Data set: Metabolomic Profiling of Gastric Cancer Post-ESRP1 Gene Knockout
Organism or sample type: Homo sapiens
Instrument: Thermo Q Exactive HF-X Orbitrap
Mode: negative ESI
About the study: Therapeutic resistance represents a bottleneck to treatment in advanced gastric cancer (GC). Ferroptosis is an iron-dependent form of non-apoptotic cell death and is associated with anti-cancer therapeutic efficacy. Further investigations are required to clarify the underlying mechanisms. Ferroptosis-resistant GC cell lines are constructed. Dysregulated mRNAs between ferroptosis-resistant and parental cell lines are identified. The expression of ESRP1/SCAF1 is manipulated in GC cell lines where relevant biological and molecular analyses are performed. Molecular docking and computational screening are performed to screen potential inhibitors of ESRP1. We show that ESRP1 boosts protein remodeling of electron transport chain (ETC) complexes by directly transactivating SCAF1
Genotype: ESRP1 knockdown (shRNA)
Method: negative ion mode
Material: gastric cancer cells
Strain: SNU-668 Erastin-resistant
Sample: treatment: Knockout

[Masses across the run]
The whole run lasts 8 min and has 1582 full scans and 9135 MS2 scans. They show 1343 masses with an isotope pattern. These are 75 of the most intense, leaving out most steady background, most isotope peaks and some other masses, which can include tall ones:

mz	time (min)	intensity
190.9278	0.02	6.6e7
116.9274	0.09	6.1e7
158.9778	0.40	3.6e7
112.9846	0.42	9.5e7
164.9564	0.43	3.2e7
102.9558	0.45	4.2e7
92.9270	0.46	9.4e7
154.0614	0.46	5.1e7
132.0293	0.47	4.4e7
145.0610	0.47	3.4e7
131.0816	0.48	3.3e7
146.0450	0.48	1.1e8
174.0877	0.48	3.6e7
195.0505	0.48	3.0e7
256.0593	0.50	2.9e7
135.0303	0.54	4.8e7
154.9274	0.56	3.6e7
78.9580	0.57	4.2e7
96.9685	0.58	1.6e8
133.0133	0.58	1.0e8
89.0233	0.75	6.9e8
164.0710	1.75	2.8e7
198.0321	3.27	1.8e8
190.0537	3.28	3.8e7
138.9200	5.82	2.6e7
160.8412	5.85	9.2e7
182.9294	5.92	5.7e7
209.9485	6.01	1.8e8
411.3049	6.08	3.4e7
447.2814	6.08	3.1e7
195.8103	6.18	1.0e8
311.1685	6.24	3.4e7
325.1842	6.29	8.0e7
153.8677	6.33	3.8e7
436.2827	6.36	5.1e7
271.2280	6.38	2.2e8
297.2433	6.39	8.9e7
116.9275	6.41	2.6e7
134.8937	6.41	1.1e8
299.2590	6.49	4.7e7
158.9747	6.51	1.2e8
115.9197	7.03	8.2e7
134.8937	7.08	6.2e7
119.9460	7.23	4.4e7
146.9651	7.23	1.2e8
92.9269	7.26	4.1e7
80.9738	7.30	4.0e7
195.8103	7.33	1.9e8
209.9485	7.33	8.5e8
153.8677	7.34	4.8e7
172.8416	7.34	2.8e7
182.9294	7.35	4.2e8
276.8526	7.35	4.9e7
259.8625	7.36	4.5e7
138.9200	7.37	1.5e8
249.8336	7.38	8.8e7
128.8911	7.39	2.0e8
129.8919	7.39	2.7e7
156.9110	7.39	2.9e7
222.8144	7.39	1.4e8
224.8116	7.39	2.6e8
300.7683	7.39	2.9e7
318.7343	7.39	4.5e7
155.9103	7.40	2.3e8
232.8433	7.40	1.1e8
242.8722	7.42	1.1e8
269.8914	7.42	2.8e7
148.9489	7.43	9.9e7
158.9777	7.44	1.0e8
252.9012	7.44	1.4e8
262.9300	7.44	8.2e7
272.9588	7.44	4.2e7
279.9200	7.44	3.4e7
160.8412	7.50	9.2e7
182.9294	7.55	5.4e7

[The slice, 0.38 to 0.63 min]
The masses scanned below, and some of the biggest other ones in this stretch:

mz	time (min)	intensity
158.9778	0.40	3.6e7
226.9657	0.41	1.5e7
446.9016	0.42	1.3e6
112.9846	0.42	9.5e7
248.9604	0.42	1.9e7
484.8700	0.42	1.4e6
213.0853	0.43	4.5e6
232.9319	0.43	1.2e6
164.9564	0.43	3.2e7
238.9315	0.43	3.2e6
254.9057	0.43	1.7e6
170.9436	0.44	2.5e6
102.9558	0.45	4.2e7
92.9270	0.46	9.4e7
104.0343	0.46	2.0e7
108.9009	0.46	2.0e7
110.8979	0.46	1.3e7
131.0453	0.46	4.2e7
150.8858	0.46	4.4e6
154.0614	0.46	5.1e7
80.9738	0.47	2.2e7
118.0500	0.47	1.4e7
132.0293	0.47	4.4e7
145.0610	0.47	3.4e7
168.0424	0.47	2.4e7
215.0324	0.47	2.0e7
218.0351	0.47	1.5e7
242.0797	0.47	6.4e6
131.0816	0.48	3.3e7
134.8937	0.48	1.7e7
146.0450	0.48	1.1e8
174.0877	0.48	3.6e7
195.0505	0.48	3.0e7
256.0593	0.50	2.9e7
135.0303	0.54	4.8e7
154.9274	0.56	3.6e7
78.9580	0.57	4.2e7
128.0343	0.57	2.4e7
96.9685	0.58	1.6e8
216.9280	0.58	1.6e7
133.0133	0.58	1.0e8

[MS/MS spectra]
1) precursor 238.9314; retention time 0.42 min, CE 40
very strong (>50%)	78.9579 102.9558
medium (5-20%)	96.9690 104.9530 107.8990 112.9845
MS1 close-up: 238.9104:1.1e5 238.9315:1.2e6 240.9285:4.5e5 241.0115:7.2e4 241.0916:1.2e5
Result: Reads as inorganic or metal-containing ion.

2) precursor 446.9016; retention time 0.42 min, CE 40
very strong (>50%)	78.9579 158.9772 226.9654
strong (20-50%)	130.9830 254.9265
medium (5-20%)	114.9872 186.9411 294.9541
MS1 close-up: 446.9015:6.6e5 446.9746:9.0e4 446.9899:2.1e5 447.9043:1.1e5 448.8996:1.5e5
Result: Reads as inorganic or metal-containing ion.

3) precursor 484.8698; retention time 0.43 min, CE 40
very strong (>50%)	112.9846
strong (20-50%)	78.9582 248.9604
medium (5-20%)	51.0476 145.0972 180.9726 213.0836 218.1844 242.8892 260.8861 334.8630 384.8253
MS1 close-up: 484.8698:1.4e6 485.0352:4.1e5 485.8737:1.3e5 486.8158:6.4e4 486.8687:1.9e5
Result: Reads as inorganic or metal-containing ion.

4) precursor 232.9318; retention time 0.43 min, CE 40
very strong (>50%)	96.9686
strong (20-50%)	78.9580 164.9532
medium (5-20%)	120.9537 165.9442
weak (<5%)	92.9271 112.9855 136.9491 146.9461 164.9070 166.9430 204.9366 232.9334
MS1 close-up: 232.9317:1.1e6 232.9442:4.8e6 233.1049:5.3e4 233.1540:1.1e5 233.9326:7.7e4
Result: Reads as inorganic or metal-containing ion. The spectrum may be mixed.

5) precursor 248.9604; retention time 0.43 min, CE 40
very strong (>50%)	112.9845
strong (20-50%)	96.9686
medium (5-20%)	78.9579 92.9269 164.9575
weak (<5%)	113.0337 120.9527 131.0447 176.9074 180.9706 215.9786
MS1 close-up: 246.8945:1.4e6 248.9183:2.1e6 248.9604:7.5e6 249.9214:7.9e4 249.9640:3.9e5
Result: Reads as inorganic or metal-containing ion.

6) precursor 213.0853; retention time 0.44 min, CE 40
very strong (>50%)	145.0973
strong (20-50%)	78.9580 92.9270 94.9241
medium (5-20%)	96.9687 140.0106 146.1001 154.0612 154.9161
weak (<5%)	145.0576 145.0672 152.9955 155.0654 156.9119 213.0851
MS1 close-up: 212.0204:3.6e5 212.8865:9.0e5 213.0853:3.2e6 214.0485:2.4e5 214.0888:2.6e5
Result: Unknown.

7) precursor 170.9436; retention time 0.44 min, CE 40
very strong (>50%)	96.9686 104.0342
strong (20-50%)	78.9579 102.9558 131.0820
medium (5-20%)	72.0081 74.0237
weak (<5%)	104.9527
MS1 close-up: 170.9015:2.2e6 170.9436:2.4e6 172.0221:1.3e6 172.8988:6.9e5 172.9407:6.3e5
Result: Unassigned.

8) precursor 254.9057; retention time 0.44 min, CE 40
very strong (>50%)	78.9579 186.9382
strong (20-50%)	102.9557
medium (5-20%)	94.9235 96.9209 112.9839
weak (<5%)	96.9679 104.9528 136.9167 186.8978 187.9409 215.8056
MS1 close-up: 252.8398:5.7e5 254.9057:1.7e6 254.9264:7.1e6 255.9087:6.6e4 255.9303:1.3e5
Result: Reads as inorganic or metal-containing ion. The spectrum may be mixed.

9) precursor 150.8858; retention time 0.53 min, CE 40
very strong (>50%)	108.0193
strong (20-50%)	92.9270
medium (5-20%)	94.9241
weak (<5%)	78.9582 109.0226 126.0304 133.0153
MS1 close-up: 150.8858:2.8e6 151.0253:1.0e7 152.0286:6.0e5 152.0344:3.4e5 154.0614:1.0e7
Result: Reads as inorganic or metal-containing ion. This scan alone may not settle the call. The spectrum may be mixed.

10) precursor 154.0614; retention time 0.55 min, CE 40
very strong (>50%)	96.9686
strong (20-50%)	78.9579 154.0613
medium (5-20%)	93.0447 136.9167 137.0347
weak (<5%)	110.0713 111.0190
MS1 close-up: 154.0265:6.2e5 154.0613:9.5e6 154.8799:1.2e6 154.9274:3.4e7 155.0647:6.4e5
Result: The ion is C6H8N3O2-. Much of the strong signal is not assigned to this ion.

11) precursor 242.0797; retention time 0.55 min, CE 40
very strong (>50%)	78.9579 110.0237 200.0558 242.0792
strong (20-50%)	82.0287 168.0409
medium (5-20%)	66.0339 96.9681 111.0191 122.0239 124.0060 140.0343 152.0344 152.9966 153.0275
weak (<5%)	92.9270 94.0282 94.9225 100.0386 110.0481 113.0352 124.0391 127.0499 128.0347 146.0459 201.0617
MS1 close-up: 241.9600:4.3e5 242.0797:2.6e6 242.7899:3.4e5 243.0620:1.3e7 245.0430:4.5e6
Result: The ion is C7H17NO6P-. Likely class: Organic phosphoric acids and derivatives. This scan alone may not settle the call.
Peaks: 66.0339 C4H4N- | 78.9579 O3P- | 82.0287 C4H4NO- | 96.9681 H2O4P- | 110.0237 C5H4NO2- | 122.0239 C6H4NO2- | 140.0343 C6H6NO3- | 152.0344 C7H6NO3- | 242.0792 C7H17NO6P- (precursor)

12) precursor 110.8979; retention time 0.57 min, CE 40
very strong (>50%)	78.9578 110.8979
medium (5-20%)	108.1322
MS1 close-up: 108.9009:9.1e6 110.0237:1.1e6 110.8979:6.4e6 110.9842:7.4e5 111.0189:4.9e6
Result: Reads as inorganic or metal-containing ion. This scan alone may not settle the call.

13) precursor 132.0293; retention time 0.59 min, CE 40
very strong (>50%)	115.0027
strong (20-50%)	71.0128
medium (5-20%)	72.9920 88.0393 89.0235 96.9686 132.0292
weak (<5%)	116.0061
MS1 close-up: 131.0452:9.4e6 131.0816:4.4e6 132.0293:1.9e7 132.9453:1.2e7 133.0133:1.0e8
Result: [M-H]- of C4H7NO4; a weak lead is Aspartic acid, NC(CC(=O)O)C(=O)O or something close to it.
Peaks: 71.0128 C3H3O2- | 72.9920 C2HO3- | 88.0393 C3H6NO2- | 89.0235 C3H5O3- | 115.0027 C4H3O4- | 132.0292 C4H6NO4- (precursor)
Candidates for C4H7NO4 [M-H]-, with the chance of each: Aspartic acid, NC(CC(=O)O)C(=O)O 0.48 | 4-amino-2-hydroxy-4-oxobutanoic acid, NC(=O)CC(O)C(=O)O 0.09 | something else 0.43

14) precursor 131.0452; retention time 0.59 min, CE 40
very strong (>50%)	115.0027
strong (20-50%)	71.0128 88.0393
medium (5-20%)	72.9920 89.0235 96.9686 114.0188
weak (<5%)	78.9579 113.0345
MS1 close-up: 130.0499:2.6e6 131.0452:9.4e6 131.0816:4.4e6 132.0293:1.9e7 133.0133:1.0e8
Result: Mass differences fit HNCO to 88.0393.

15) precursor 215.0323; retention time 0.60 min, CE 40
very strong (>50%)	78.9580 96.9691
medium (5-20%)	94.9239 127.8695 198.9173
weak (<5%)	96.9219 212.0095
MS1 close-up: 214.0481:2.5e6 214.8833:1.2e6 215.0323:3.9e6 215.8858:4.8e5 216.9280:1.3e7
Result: [M-H]- of C5H13O7P; best candidate, uncertain: 2-C-Methylerythritol 4-phosphate, CC(O)(CO)C(O)COP(=O)(O)O. Likely class: Organic phosphoric acids and derivatives.
Peaks: 78.9580 O3P- | 96.9691 H2O4P-
Candidates for C5H13O7P [M-H]-, with the chance of each: 2-C-Methylerythritol 4-phosphate, CC(O)(CO)C(O)COP(=O)(O)O 0.56 | [(3S,4R)-3,4,5-trihydroxypentyl] dihydrogen phosphate, O=P(O)(O)OCCC(O)C(O)CO (in silico) 0.03 | something else 0.41

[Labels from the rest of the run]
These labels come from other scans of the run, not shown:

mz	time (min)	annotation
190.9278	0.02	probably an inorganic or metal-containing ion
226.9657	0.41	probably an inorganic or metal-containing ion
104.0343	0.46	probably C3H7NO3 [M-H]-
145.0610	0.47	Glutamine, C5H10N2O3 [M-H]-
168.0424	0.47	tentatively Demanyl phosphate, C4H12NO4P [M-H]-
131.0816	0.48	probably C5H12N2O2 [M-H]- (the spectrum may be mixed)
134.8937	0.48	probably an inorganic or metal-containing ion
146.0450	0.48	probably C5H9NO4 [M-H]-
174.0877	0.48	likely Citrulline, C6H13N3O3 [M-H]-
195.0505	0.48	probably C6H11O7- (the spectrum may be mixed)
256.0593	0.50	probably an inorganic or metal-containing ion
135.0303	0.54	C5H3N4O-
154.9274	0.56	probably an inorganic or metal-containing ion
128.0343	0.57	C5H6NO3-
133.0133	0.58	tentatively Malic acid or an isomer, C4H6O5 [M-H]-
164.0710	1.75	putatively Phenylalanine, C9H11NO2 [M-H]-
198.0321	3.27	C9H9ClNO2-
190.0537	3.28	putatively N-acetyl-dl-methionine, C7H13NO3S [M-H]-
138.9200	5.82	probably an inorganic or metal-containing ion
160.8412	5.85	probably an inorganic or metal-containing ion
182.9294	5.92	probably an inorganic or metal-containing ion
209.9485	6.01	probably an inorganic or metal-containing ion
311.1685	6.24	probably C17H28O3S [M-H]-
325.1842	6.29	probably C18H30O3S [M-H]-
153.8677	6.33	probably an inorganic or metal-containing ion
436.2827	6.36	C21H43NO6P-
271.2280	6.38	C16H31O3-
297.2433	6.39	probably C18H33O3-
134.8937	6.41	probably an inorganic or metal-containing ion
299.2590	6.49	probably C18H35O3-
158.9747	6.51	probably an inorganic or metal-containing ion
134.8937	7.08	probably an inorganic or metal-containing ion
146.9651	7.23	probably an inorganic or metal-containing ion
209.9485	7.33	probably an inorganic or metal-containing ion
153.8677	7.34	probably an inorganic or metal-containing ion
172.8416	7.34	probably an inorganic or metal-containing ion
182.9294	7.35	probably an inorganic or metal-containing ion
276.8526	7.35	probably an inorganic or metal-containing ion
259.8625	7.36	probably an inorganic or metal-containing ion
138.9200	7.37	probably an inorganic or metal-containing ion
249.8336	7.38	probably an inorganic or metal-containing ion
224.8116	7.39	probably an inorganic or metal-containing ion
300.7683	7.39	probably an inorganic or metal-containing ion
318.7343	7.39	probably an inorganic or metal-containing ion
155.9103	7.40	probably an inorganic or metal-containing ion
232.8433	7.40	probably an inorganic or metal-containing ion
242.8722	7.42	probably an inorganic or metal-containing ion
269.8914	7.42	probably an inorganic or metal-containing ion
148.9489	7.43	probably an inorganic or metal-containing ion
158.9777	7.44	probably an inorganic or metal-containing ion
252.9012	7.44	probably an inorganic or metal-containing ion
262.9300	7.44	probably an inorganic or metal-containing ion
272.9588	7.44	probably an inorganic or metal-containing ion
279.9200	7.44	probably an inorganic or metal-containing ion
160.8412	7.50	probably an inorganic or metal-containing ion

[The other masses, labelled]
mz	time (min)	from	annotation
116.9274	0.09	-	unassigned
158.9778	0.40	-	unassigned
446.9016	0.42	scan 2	probably an inorganic or metal-containing ion
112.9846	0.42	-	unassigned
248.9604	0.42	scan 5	probably an inorganic or metal-containing ion
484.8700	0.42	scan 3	probably an inorganic or metal-containing ion
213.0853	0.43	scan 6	unassigned
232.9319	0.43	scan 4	probably an inorganic or metal-containing ion
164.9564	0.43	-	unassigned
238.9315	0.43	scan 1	probably an inorganic or metal-containing ion
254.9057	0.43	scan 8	probably an inorganic or metal-containing ion
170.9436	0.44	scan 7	unassigned
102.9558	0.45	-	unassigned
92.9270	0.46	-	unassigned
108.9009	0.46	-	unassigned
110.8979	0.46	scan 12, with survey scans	probably an isotope peak of 108.9009
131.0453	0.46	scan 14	unassigned
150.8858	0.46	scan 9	probably an inorganic or metal-containing ion
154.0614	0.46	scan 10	probably C6H8N3O2- (the spectrum may be mixed)
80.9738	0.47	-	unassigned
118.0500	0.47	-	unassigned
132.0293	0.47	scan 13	tentatively Aspartic acid or an isomer, C4H7NO4 [M-H]-
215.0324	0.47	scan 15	tentatively 2-C-Methylerythritol 4-phosphate, C5H13O7P [M-H]-
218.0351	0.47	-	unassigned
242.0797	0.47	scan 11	probably C7H17NO6P-
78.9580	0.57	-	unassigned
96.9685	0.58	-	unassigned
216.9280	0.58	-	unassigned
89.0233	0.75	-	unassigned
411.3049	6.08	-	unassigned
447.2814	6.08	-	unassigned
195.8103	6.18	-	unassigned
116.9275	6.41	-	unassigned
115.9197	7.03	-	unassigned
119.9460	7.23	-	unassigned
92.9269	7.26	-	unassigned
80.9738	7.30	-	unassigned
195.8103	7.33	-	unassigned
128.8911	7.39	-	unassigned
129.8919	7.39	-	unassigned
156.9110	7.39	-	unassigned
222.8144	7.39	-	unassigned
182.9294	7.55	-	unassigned